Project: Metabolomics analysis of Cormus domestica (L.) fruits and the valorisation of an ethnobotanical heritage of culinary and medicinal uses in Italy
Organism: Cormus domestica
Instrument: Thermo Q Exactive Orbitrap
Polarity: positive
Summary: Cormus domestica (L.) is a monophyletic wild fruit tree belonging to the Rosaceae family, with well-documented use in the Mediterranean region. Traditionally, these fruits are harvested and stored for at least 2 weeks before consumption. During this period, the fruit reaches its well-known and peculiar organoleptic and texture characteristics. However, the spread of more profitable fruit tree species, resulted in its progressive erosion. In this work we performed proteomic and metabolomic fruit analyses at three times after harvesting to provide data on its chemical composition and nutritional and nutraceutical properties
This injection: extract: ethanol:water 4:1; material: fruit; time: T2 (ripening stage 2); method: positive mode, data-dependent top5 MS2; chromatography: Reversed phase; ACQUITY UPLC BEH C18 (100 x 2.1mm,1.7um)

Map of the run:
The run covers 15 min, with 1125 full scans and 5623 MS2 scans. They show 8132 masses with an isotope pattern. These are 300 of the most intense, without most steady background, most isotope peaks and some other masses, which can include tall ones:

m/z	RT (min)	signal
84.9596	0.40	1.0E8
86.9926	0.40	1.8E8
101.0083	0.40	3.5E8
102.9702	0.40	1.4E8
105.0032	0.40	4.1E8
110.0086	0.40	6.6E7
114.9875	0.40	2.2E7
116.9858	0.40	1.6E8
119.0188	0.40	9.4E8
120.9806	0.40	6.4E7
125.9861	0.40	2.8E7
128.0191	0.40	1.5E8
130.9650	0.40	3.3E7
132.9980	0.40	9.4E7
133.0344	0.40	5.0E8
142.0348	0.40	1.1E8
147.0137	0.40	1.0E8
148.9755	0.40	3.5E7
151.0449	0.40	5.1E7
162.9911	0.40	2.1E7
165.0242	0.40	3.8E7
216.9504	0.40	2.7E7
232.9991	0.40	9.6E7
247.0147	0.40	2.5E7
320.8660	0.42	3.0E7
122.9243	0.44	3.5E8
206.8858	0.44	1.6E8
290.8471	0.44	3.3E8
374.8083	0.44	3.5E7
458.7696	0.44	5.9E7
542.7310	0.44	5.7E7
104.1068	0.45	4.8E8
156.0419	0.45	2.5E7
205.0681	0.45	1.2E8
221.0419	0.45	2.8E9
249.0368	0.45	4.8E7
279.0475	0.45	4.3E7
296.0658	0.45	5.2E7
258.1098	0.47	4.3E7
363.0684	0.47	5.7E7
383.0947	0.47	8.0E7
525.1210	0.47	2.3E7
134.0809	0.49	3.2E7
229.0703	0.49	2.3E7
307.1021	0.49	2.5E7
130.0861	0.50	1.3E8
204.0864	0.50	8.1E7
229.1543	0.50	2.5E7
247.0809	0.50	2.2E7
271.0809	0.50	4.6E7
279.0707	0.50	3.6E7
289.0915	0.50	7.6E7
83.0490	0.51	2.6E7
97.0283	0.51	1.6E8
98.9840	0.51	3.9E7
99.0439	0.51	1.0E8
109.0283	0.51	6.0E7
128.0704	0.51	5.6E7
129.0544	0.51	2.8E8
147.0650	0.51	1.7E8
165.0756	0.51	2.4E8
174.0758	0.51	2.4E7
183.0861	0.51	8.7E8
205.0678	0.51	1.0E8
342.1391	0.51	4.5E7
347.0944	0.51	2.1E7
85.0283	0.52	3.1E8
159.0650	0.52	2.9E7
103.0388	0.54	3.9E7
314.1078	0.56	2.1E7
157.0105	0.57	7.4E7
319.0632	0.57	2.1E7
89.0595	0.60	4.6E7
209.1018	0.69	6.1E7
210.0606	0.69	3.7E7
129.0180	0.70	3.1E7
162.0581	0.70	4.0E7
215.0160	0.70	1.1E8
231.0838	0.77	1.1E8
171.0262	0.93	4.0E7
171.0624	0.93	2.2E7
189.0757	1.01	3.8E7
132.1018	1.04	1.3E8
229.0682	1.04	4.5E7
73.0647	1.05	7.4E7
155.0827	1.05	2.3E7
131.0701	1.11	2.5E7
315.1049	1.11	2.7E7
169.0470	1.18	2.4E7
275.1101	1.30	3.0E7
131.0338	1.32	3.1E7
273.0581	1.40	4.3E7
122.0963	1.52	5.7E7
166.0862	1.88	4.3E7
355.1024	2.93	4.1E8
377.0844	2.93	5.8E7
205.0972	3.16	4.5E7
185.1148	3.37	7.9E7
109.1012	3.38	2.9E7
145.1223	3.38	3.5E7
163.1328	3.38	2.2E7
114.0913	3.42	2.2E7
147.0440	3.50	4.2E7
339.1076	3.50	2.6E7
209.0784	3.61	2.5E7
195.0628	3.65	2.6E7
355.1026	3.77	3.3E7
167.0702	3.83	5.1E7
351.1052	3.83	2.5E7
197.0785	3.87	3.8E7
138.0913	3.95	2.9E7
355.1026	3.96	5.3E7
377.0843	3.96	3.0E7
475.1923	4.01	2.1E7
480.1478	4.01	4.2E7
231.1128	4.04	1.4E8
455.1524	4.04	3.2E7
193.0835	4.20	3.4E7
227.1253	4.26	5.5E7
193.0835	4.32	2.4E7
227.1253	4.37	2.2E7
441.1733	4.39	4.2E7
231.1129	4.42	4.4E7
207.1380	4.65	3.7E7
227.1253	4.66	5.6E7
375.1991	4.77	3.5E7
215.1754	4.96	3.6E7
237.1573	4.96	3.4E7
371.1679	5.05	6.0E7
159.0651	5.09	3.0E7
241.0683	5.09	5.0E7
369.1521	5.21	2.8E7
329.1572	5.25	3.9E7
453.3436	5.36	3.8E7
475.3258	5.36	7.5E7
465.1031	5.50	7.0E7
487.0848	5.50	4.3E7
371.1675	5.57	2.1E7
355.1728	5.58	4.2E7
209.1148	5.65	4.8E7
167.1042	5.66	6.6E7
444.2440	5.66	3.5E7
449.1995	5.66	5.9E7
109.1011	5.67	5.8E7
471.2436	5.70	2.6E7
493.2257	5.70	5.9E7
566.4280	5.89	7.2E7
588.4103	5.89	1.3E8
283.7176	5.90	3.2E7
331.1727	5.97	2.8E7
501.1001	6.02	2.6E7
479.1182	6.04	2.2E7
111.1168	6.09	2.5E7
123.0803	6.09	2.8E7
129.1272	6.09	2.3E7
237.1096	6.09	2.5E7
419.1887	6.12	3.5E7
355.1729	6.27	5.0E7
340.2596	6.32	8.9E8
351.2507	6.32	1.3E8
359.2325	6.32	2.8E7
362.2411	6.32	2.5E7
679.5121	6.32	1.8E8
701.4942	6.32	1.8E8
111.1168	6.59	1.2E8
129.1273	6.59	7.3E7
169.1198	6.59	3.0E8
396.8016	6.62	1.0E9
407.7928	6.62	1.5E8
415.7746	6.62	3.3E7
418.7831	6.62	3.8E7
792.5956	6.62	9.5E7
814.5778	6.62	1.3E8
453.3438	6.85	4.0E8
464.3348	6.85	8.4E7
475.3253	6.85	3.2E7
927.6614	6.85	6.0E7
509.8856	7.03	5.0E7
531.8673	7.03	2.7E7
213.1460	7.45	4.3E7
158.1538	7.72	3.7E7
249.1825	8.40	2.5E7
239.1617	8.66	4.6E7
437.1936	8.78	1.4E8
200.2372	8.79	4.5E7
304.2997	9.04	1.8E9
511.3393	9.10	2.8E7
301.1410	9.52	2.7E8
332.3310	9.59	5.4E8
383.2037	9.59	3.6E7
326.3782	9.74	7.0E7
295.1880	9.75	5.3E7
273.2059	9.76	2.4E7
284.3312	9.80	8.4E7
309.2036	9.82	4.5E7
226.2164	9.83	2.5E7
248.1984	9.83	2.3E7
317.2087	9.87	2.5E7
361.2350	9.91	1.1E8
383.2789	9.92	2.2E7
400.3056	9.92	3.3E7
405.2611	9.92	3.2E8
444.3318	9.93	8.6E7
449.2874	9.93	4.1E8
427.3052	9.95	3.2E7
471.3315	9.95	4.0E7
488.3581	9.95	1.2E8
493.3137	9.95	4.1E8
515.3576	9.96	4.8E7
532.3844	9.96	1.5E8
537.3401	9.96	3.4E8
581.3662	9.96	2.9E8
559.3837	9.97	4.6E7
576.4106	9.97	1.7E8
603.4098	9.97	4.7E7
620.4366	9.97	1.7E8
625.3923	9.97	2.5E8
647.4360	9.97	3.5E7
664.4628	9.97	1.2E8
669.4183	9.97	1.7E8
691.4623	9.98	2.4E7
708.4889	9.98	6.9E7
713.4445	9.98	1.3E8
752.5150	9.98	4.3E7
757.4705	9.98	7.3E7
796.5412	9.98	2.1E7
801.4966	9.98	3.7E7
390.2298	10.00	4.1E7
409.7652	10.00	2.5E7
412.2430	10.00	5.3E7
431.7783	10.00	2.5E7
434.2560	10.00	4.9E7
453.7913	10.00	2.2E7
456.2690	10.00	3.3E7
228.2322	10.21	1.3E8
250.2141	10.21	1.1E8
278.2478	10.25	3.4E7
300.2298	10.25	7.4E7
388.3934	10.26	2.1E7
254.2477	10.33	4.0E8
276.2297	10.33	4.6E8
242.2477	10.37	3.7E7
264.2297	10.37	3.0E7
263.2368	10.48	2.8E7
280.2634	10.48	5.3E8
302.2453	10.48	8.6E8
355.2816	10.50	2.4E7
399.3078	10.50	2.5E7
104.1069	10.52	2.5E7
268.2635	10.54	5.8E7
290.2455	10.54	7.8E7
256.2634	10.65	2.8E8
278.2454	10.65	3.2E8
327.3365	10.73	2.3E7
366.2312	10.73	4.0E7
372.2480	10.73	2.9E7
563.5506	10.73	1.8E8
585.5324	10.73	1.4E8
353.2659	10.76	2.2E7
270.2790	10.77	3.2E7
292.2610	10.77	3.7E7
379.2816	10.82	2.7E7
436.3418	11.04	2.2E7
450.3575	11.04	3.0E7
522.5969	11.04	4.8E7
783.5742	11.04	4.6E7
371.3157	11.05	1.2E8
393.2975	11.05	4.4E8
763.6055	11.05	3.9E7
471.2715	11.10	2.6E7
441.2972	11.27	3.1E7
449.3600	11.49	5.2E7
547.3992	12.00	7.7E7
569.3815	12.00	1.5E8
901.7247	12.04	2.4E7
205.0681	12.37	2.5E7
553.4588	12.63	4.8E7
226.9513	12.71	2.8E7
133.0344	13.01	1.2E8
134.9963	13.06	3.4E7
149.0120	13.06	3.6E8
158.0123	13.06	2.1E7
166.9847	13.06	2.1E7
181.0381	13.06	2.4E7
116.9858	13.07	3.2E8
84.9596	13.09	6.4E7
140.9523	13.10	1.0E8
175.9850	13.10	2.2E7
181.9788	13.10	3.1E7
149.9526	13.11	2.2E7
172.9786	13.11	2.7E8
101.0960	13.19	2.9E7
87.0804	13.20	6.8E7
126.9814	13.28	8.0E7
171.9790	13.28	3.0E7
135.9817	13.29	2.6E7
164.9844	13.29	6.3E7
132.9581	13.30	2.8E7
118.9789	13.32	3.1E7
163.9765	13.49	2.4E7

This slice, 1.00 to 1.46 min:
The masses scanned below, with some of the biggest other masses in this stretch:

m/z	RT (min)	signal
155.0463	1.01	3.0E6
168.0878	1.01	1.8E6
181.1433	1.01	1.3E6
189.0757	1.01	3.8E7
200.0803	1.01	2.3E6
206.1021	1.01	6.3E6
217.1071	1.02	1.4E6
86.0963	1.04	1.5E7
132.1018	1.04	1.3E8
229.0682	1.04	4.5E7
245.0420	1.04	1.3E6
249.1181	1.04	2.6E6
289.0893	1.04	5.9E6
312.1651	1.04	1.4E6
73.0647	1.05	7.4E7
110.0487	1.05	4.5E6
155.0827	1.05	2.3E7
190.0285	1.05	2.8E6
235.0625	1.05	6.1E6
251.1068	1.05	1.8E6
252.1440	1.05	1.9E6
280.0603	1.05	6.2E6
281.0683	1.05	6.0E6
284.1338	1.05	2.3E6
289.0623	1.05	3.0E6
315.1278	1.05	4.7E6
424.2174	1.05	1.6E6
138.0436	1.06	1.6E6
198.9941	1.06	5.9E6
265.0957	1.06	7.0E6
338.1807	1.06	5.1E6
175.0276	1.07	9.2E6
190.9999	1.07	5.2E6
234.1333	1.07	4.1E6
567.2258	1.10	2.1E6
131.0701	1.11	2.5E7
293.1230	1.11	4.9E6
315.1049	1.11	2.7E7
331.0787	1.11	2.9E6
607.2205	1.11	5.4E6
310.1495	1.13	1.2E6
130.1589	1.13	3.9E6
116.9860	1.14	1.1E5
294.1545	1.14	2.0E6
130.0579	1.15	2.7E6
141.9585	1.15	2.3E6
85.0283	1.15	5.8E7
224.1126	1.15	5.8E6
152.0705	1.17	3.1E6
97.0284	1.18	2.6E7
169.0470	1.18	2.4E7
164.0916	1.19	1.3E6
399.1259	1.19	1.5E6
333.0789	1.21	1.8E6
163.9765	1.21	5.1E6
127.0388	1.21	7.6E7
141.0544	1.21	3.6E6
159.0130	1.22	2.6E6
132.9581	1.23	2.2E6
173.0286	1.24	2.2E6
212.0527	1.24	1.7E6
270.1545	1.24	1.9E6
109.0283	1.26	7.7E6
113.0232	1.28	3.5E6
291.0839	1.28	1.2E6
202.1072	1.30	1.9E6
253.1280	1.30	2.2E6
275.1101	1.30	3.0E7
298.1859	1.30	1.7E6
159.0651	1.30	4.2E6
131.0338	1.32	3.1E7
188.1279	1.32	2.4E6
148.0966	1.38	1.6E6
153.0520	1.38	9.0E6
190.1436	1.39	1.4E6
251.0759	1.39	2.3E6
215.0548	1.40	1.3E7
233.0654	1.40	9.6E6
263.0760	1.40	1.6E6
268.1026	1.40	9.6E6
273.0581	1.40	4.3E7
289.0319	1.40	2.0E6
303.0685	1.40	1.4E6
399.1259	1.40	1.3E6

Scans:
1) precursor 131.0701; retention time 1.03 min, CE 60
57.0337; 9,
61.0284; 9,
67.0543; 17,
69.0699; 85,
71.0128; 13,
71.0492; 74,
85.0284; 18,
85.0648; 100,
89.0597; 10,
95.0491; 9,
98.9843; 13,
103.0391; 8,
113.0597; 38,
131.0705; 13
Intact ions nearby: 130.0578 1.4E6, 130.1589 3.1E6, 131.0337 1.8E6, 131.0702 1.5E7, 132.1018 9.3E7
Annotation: Composition C6H11O3+; not identified further.
Peak formulas, by exact mass:
  131.0705 precursor
  113.0597 C6H9O2+ loss of H2O
  103.0391 C4H7O3+ loss of C2H4
  95.0491 C6H7O+ loss of 2 H2O
  89.0597 C4H9O2+ loss of C2H2O
  85.0648 C5H9O+ loss of CH2O2
  85.0284 C4H5O2+ loss of C2H6O
  71.0492 C4H7O+ loss of C2H4O2
  71.0128 C3H3O2+ loss of C3H8O
  69.0699 C5H9+ loss of CH2O3
  67.0543 C5H7+ loss of CH2O2 + H2O
  61.0284 C2H5O2+ loss of C4H6O
  57.0337 C3H5O+ loss of C3H6O2

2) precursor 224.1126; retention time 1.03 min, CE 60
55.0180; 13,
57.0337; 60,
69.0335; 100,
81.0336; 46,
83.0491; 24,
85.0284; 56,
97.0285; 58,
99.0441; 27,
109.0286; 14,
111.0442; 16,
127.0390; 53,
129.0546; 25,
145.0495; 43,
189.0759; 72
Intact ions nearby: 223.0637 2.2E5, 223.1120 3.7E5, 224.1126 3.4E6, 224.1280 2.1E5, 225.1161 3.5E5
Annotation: Composition C8H18NO6+; not identified further.
Peak formulas, by exact mass:
  189.0759 C8H13O5+ loss of H2O + NH3
  145.0495 C6H9O4+
  129.0546 C6H9O3+
  127.0390 C6H7O3+
  111.0442 C6H7O2+
  109.0286 C6H5O2+
  99.0441 C5H7O2+
  97.0285 C5H5O2+
  85.0284 C4H5O2+
  83.0491 C5H7O+
  81.0336 C5H5O+
  69.0335 C4H5O+
  57.0337 C3H5O+
  55.0180 C3H3O+

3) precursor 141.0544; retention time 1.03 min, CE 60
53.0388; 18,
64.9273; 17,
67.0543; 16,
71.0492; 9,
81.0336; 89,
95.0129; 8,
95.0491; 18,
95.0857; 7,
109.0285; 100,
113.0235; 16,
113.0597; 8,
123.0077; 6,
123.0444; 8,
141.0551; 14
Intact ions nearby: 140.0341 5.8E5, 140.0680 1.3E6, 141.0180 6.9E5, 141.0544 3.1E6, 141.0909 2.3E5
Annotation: Ion C7H9O3+, likely [M+H]+ of C7H8O3; structure open.
Peak formulas, by exact mass:
  141.0551 precursor
  123.0444 C7H7O2+ loss of H2O
  113.0597 C6H9O2+ loss of CO
  113.0235 C5H5O3+ loss of C2H4
  109.0285 C6H5O2+ loss of CH4O
  95.0491 C6H7O+ loss of CH2O2
  95.0129 C5H3O2+ loss of C2H6O
  81.0336 C5H5O+ loss of C2H4O2
  71.0492 C4H7O+ loss of C3H2O2
  67.0543 C5H7+ loss of C2H2O3
  53.0388 C4H5+ loss of C3H4O3

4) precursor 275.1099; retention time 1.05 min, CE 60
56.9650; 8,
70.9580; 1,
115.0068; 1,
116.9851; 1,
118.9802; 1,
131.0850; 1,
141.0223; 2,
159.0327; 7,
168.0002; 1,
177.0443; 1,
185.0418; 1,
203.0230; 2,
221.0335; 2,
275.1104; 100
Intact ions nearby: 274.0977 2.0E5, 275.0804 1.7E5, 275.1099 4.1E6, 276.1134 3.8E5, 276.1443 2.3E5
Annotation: Ion formula probably C10H20NaO7+. This scan alone may not settle the call.

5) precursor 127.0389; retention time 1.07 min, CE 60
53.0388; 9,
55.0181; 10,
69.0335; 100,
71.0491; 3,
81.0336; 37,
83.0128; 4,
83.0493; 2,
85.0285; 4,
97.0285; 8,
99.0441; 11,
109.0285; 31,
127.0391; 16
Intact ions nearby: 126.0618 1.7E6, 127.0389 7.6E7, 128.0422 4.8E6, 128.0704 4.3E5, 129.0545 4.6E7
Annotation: Composition C6H7O3+; not identified further.
Peak formulas, by exact mass:
  127.0391 precursor
  109.0285 C6H5O2+ loss of H2O
  99.0441 C5H7O2+ loss of CO
  97.0285 C5H5O2+ loss of CH2O
  81.0336 C5H5O+ loss of CH2O2
  69.0335 C4H5O+ loss of C2H2O2
  55.0181 C3H3O+ loss of C3H4O2
  53.0388 C4H5+ loss of C2H2O3

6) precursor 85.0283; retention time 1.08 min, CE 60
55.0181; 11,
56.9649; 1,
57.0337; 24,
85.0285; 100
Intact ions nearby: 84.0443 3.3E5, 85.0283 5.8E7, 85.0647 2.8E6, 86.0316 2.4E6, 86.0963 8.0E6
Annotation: Composition C4H5O2+; not identified further. Possibly formed in the source.
Peak formulas, by exact mass:
  85.0285 precursor
  57.0337 C3H5O+ loss of CO
  55.0181 C3H3O+ loss of CH2O

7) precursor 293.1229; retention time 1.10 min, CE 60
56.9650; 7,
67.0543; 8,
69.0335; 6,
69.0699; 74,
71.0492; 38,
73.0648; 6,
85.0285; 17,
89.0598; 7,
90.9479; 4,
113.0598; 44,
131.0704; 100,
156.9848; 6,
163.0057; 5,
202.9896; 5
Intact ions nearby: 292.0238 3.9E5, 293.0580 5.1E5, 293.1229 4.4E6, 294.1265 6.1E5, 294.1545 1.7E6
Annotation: Ion C12H21O8+, likely [M+H]+ of C12H20O8; structure open.
Peak formulas, by exact mass:
  131.0704 C6H11O3+
  113.0598 C6H9O2+
  89.0598 C4H9O2+
  85.0285 C4H5O2+
  73.0648 C4H9O+
  71.0492 C4H7O+
  69.0699 C5H9+
  69.0335 C4H5O+
  67.0543 C5H7+

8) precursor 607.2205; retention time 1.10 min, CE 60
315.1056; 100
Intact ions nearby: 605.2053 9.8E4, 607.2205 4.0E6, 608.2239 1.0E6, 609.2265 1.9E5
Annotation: Comes out with scan 7, and together they fit one molecule, C12H20O8, as [M+H]+ there and [2M+Na]+ here. So this ion is probably C24H40NaO16+.
Peak formulas, by exact mass:
  315.1056 C12H20NaO8+

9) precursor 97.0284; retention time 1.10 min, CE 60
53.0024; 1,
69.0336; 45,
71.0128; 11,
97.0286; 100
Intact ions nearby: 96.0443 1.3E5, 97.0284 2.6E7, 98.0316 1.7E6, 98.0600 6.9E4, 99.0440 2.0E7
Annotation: Composition C5H5O2+; not identified further.
Peak formulas, by exact mass:
  97.0286 precursor
  71.0128 C3H3O2+ loss of C2H2
  69.0336 C4H5O+ loss of CO

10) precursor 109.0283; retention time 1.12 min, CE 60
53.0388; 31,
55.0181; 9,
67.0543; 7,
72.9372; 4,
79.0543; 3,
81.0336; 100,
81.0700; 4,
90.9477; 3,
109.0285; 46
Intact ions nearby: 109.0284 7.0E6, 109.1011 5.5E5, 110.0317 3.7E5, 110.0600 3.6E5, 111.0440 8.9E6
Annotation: Composition C6H5O2+; not identified further.
Peak formulas, by exact mass:
  109.0285 precursor
  81.0336 C5H5O+ loss of CO
  55.0181 C3H3O+ loss of C3H2O
  53.0388 C4H5+ loss of C2O2

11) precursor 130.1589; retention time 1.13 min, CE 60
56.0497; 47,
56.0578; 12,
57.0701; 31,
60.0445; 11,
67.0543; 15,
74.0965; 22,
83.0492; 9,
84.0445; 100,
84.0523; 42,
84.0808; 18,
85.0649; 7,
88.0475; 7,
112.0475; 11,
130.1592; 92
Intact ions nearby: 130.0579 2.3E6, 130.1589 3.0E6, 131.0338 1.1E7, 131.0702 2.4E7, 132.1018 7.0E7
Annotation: Ion formula probably C8H20N+. The spectrum may be mixed.

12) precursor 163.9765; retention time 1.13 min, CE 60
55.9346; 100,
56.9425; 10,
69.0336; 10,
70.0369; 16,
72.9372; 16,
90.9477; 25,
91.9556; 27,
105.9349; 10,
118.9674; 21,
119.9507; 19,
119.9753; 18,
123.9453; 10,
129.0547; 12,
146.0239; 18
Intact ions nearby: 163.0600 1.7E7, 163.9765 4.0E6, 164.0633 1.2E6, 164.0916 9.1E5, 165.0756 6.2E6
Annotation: Likely inorganic or metal-containing ion.

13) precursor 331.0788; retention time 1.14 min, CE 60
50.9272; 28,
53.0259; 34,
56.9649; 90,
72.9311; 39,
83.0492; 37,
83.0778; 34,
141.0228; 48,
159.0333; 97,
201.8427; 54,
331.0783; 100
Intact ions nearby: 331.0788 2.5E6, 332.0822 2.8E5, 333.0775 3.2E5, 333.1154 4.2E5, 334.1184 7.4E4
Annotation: Elutes with scan 7, and the two masses fit one molecule, C12H20O8, as [M+H]+ there and [M+K]+ here. So this ion is probably C12H20KO8+.

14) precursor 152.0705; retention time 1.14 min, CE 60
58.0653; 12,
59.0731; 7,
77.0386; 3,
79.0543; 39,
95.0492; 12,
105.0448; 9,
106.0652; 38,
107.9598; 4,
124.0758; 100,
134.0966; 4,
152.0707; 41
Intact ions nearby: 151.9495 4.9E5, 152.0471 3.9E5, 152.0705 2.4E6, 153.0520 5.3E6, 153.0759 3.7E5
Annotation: Composition C8H10NO2+; not identified further.
Peak formulas, by exact mass:
  152.0707 precursor
  124.0758 C7H10NO+ loss of CO
  106.0652 C7H8N+ loss of CH2O2
  95.0492 C6H7O+ loss of C2H3NO
  79.0543 C6H7+ loss of C2H3NO2

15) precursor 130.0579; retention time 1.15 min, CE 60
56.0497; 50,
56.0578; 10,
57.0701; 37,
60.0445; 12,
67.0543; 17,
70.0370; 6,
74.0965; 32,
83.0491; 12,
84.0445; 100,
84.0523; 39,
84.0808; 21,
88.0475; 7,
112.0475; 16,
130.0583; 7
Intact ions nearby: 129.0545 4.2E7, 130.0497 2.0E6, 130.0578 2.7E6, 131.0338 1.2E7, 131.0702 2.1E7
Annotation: Precursor loses CH2O2 to 84.0523. Fragments with one fitting formula: 84.0808 C5H10N+, 67.0543 C5H7+, 60.0445 C2H6NO+, 57.0701 C4H9+, 56.0497 C3H6N+. The spectrum may be mixed.

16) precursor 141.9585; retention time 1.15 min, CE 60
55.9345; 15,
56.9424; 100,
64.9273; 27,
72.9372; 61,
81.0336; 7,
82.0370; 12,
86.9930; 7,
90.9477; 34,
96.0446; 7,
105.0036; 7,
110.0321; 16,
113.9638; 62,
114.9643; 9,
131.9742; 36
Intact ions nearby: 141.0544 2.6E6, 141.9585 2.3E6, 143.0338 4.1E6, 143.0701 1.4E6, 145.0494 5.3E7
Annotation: Likely inorganic or metal-containing ion.

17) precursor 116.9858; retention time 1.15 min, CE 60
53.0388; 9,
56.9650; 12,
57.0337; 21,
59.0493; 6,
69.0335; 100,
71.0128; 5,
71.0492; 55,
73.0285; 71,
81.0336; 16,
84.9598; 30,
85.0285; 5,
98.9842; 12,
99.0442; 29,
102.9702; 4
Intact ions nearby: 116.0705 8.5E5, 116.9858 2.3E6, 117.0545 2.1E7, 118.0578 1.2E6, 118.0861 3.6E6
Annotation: Likely inorganic or metal-containing ion. This scan alone may not settle the call. The spectrum may be mixed.

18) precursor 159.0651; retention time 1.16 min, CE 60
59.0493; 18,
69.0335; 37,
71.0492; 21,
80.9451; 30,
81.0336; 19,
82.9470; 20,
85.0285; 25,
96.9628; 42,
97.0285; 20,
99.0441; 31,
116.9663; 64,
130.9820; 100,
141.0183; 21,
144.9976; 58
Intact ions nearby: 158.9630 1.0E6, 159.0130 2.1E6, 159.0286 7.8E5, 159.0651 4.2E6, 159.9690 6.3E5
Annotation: Ion formula probably C7H11O4+. Much of the strong signal is not assigned to this ion. The spectrum may be mixed.

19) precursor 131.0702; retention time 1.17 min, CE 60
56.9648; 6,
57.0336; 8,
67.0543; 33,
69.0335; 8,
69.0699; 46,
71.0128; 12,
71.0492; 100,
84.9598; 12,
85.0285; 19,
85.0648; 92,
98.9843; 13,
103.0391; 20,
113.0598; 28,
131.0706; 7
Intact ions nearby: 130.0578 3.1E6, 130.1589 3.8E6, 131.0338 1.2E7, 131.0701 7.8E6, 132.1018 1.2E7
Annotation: Ion C6H11O3+, likely [M+H]+ of C6H10O3; structure open.
Chance of each structure for C6H10O3 [M+H]+:
  Mevalolactone, CC1(O)CCOC(=O)C1: 0.27
  3,4,5,6-Tetrahydro-4-hydroxy-6-methyl-2H-pyran-2-one, CC1CC(O)CC(=O)O1: 0.14
  6-hydroxy-4-methyloxan-2-one, CC1CC(=O)OC(O)C1: 0.05
  5-hydroxy-6-methyloxan-2-one, CC1OC(=O)CCC1O: 0.03
  not listed: 0.51
Peak formulas, by exact mass:
  131.0706 precursor
  113.0598 C6H9O2+ loss of H2O
  103.0391 C4H7O3+ loss of C2H4
  85.0648 C5H9O+ loss of CH2O2
  85.0285 C4H5O2+ loss of C2H6O
  71.0492 C4H7O+ loss of C2H4O2
  71.0128 C3H3O2+ loss of C3H8O
  69.0699 C5H9+ loss of CH2O3
  69.0335 C4H5O+ loss of C2H6O2
  67.0543 C5H7+ loss of CH2O2 + H2O
  57.0336 C3H5O+ loss of C3H6O2

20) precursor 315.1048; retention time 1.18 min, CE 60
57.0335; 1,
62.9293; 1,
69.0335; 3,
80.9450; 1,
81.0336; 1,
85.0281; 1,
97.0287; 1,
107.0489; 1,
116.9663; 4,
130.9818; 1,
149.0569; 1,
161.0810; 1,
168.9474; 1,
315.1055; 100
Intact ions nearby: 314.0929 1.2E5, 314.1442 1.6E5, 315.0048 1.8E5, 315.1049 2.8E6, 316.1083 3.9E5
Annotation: Appears at about the same time as scan 7, and together they fit one molecule, C12H20O8, as [M+H]+ there and [M+Na]+ here. The ion is then C12H20NaO8+.
Peak formulas, by exact mass:
  315.1055 precursor
  161.0810 C7H13O4+
  149.0569 C7H10NaO2+
  107.0489 C7H7O+
  97.0287 C5H5O2+
  85.0281 C4H5O2+
  81.0336 C5H5O+
  69.0335 C4H5O+
  57.0335 C3H5O+

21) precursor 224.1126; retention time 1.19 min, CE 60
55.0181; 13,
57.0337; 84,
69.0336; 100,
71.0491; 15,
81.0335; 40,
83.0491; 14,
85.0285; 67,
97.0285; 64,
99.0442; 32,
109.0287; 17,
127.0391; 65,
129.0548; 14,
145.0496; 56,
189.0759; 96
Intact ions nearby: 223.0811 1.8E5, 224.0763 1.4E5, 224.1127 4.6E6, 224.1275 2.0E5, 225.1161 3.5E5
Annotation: Composition C8H18NO6+; not identified further.
Peak formulas, by exact mass:
  189.0759 C8H13O5+ loss of H2O + NH3
  145.0496 C6H9O4+
  129.0548 C6H9O3+
  127.0391 C6H7O3+
  109.0287 C6H5O2+
  99.0442 C5H7O2+
  97.0285 C5H5O2+
  85.0285 C4H5O2+
  83.0491 C5H7O+
  81.0335 C5H5O+
  71.0491 C4H7O+
  69.0336 C4H5O+
  57.0337 C3H5O+
  55.0181 C3H3O+

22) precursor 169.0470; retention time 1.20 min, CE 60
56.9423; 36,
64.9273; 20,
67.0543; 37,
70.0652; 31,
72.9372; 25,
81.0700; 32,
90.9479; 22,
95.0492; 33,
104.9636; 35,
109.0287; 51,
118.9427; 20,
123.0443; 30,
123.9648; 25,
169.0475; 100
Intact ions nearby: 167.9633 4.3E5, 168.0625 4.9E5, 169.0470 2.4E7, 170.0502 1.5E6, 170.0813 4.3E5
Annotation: Fragments with one fitting formula: 67.0543 C5H7+.

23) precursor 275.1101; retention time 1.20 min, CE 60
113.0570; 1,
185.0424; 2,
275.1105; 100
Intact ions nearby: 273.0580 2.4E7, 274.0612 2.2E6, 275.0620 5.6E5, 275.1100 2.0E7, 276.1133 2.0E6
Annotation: Ion formula probably C10H20NaO7+. This scan alone may not settle the call.
Peak formulas, by exact mass:
  275.1105 precursor
  185.0424 C6H10NaO5+ loss of C4H10O2
  113.0570 C4H10NaO2+

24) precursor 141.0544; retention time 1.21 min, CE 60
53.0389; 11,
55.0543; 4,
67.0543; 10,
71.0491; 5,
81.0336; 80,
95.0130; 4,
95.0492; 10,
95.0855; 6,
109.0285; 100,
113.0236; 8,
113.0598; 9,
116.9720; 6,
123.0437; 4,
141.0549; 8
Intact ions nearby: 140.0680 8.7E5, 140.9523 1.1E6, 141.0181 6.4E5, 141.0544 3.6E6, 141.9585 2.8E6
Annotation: Ion C7H9O3+, likely [M+H]+ of C7H8O3; structure open.
Peak formulas, by exact mass:
  141.0549 precursor
  123.0437 C7H7O2+ loss of H2O
  113.0598 C6H9O2+ loss of CO
  113.0236 C5H5O3+ loss of C2H4
  109.0285 C6H5O2+ loss of CH4O
  95.0492 C6H7O+ loss of CH2O2
  81.0336 C5H5O+ loss of C2H4O2
  71.0491 C4H7O+ loss of C3H2O2
  67.0543 C5H7+ loss of C2H2O3
  53.0389 C4H5+ loss of C3H4O3

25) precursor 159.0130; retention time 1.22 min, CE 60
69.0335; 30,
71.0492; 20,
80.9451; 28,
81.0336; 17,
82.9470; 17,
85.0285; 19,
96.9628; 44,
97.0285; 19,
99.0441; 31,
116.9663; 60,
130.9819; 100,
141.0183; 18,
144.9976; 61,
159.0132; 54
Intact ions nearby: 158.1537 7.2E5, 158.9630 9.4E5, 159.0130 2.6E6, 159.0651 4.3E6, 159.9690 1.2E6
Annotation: Likely inorganic or metal-containing ion. The spectrum may be mixed.

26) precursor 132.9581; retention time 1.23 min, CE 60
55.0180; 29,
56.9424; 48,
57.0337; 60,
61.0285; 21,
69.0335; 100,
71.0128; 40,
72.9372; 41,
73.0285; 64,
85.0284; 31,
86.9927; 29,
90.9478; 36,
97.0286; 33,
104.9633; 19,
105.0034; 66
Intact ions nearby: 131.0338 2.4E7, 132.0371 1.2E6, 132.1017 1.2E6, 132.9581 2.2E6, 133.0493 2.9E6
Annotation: Likely iron adduct ion: FeC2H5O3+. This scan alone may not settle the call. The spectrum may be mixed.

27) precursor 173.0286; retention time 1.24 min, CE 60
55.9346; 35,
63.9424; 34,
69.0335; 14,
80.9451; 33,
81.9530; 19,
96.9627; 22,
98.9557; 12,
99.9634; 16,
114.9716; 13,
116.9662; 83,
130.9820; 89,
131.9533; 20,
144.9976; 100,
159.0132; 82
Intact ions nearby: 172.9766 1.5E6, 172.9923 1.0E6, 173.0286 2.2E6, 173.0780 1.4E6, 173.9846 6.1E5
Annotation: Likely inorganic or metal-containing ion. The spectrum may be mixed.

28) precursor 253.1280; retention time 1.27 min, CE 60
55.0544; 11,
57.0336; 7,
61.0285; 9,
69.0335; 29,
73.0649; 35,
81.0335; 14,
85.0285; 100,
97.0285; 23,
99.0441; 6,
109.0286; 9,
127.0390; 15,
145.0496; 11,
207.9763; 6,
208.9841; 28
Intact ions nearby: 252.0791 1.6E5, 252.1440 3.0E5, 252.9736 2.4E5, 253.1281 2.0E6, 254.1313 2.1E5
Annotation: This mass peaks at the same time as that of scan 4, and the two masses fit one molecule, C10H20O7, as [M+Na]+ there and [M+H]+ here. So this ion is probably C10H21O7+.
Peak formulas, by exact mass:
  127.0390 C6H7O3+
  109.0286 C6H5O2+
  99.0441 C5H7O2+
  97.0285 C5H5O2+
  85.0285 C4H5O2+
  81.0335 C5H5O+
  73.0649 C4H9O+
  69.0335 C4H5O+
  61.0285 C2H5O2+
  57.0336 C3H5O+
  55.0544 C4H7+

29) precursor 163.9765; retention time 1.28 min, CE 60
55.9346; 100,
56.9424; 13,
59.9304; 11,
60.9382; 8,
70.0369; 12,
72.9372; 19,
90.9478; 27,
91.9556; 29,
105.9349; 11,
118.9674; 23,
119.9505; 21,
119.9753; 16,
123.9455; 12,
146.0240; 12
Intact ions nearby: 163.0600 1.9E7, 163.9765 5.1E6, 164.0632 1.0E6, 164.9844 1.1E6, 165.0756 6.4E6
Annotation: Likely inorganic or metal-containing ion.

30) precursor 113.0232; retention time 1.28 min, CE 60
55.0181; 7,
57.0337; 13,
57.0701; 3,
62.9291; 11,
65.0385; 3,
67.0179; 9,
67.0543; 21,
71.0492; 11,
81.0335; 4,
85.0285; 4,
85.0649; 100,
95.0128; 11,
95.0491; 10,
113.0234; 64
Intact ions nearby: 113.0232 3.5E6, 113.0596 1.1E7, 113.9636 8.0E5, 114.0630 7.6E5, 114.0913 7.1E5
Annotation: Ion C5H5O3+, likely [M+H]+ of C5H4O3; structure open. Much of the strong signal is not assigned to this ion. The spectrum may be mixed.

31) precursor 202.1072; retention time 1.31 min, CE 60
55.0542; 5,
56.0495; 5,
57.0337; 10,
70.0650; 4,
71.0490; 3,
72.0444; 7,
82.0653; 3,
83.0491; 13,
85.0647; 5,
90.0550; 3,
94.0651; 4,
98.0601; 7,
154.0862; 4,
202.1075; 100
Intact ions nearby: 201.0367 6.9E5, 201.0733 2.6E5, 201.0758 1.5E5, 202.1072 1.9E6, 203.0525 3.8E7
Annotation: Composition C9H16NO4+; not identified further.
Peak formulas, by exact mass:
  202.1075 precursor
  154.0862 C8H12NO2+ loss of CH4O2
  98.0601 C5H8NO+
  94.0651 C6H8N+
  90.0550 C3H8NO2+
  85.0647 C5H9O+
  83.0491 C5H7O+
  82.0653 C5H8N+
  72.0444 C3H6NO+
  71.0490 C4H7O+
  70.0650 C4H8N+
  57.0337 C3H5O+
  56.0495 C3H6N+
  55.0542 C4H7+

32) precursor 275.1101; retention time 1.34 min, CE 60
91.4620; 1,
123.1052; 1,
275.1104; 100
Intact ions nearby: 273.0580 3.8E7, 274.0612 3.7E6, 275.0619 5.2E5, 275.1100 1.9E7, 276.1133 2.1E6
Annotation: Appears at about the same time as scan 28, and the two masses fit one molecule, C10H20O7, as [M+H]+ there and [M+Na]+ here. The ion is then C10H20NaO7+.

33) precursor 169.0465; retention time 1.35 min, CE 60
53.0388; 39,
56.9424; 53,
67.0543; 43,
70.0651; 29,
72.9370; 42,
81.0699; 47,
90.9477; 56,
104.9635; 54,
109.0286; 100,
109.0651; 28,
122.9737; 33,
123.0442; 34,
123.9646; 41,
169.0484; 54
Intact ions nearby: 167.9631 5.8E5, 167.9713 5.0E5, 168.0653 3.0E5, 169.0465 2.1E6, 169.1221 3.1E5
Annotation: Fragments with one fitting formula: 67.0543 C5H7+, 53.0388 C4H5+.

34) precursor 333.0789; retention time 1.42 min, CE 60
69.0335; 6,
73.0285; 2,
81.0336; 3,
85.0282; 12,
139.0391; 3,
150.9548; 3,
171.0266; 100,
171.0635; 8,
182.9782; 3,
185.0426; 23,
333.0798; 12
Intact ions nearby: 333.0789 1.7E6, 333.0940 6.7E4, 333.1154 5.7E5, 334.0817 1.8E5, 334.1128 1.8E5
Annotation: Ion C11H18NaO10+, likely [M+Na]+ of C11H18O10; structure open.
Peak formulas, by exact mass:
  333.0798 precursor
  185.0426 C6H10NaO5+
  171.0635 C6H12NaO4+
  171.0266 C5H8NaO5+
  85.0282 C4H5O2+
  69.0335 C4H5O+

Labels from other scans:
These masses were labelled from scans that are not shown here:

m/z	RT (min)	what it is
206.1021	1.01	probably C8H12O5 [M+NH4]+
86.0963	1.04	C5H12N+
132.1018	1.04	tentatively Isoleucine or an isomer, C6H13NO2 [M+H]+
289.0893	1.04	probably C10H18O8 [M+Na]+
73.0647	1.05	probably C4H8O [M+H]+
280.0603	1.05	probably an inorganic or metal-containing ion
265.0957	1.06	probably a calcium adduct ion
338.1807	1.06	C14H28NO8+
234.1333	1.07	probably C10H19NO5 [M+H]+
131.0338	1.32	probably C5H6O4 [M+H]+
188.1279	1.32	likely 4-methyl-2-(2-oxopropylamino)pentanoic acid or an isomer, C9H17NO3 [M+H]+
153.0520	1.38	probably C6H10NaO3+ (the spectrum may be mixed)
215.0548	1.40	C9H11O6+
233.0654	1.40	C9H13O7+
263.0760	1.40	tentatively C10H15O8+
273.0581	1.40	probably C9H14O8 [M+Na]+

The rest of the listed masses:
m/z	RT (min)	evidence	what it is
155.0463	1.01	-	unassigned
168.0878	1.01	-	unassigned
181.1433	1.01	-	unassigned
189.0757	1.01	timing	probably [M+H]+ of the molecule that gives 206.1021 (C8H12O5)
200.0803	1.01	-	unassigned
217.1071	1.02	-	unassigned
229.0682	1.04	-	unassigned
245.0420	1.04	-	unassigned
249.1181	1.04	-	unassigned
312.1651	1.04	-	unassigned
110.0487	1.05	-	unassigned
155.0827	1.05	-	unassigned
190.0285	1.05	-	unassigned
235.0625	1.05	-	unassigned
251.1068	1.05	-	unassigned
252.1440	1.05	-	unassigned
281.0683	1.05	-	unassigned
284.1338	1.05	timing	probably [M+NH4]+ of the molecule that gives 289.0893 (C10H18O8)
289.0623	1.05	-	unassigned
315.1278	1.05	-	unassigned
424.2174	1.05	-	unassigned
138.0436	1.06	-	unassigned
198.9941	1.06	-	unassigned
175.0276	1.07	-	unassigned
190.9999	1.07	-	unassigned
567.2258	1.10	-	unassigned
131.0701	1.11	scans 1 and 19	probably C6H10O3 [M+H]+
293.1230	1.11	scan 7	probably C12H20O8 [M+H]+
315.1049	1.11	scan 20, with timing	probably [M+Na]+ of the molecule that gives 293.1230 (C12H20O8)
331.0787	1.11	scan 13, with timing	probably [M+K]+ of the molecule that gives 293.1230 (C12H20O8)
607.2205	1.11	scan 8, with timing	probably [2M+Na]+ of the molecule that gives 293.1230 (C12H20O8)
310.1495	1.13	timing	probably [M+NH4]+ of the molecule that gives 293.1230 (C12H20O8)
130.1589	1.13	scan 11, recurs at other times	tentatively C8H20N+ (the spectrum may be mixed) (perhaps background, or a peak's tail)
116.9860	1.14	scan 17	probably an inorganic or metal-containing ion
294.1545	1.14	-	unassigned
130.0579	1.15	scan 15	unassigned
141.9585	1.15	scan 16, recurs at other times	probably an inorganic or metal-containing ion (perhaps background, or a peak's tail)
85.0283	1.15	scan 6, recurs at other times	C4H5O2+ (perhaps background, or a peak's tail)
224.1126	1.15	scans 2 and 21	C8H18NO6+
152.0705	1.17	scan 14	C8H10NO2+
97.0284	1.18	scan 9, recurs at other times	C5H5O2+ (perhaps background, or a peak's tail)
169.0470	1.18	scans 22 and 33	unassigned
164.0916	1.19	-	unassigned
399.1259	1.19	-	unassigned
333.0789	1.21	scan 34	probably C11H18O10 [M+Na]+
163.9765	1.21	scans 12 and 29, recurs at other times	probably an inorganic or metal-containing ion (perhaps background, or a peak's tail)
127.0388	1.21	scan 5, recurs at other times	C6H7O3+ (perhaps background, or a peak's tail)
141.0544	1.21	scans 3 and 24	probably C7H8O3 [M+H]+
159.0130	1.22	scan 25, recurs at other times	probably an inorganic or metal-containing ion (perhaps background, or a peak's tail)
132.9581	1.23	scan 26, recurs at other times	probably an iron adduct ion (perhaps background, or a peak's tail)
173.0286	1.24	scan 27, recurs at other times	probably an inorganic or metal-containing ion (perhaps background, or a peak's tail)
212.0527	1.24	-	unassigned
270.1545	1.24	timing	probably [M+NH4]+ of the molecule that gives 253.1280 (C10H20O7)
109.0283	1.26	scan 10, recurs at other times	C6H5O2+ (perhaps background, or a peak's tail)
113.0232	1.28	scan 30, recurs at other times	probably C5H4O3 [M+H]+ (the spectrum may be mixed) (perhaps background, or a peak's tail)
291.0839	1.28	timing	probably [M+K]+ of the molecule that gives 253.1280 (C10H20O7)
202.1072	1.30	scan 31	C9H16NO4+
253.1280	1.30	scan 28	probably C10H20O7 [M+H]+
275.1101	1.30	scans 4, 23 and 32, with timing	probably [M+Na]+ of the molecule that gives 253.1280 (C10H20O7)
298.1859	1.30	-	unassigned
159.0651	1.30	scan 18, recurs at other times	tentatively C7H11O4+ (the spectrum may be mixed) (perhaps background, or a peak's tail)
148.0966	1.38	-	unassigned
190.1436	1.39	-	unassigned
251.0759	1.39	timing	probably [M+H]+ of the molecule that gives 273.0581 (C9H14O8)
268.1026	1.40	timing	probably [M+NH4]+ of the molecule that gives 273.0581 (C9H14O8)
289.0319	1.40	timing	probably [M+K]+ of the molecule that gives 273.0581 (C9H14O8)
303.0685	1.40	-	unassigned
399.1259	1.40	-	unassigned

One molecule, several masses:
- At 1.01 min, 2 masses probably come from one molecule, C8H12O5: 206.1021 [M+NH4]+ and 189.0757 [M+H]+.
- At 1.04 min, 2 masses probably come from one molecule, C10H18O8: 289.0893 [M+Na]+ and 284.1338 [M+NH4]+.
- At 1.11 min, 5 masses probably come from one molecule, C12H20O8: 293.1230 [M+H]+, 315.1049 [M+Na]+, 310.1495 [M+NH4]+, 331.0787 [M+K]+ and 607.2205 [2M+Na]+.
- At 1.30 min, 4 masses probably come from one molecule, C10H20O7: 253.1280 [M+H]+, 275.1101 [M+Na]+, 270.1545 [M+NH4]+ and 291.0839 [M+K]+.
- At 1.40 min, 4 masses probably come from one molecule, C9H14O8: 273.0581 [M+Na]+, 251.0759 [M+H]+, 268.1026 [M+NH4]+ and 289.0319 [M+K]+.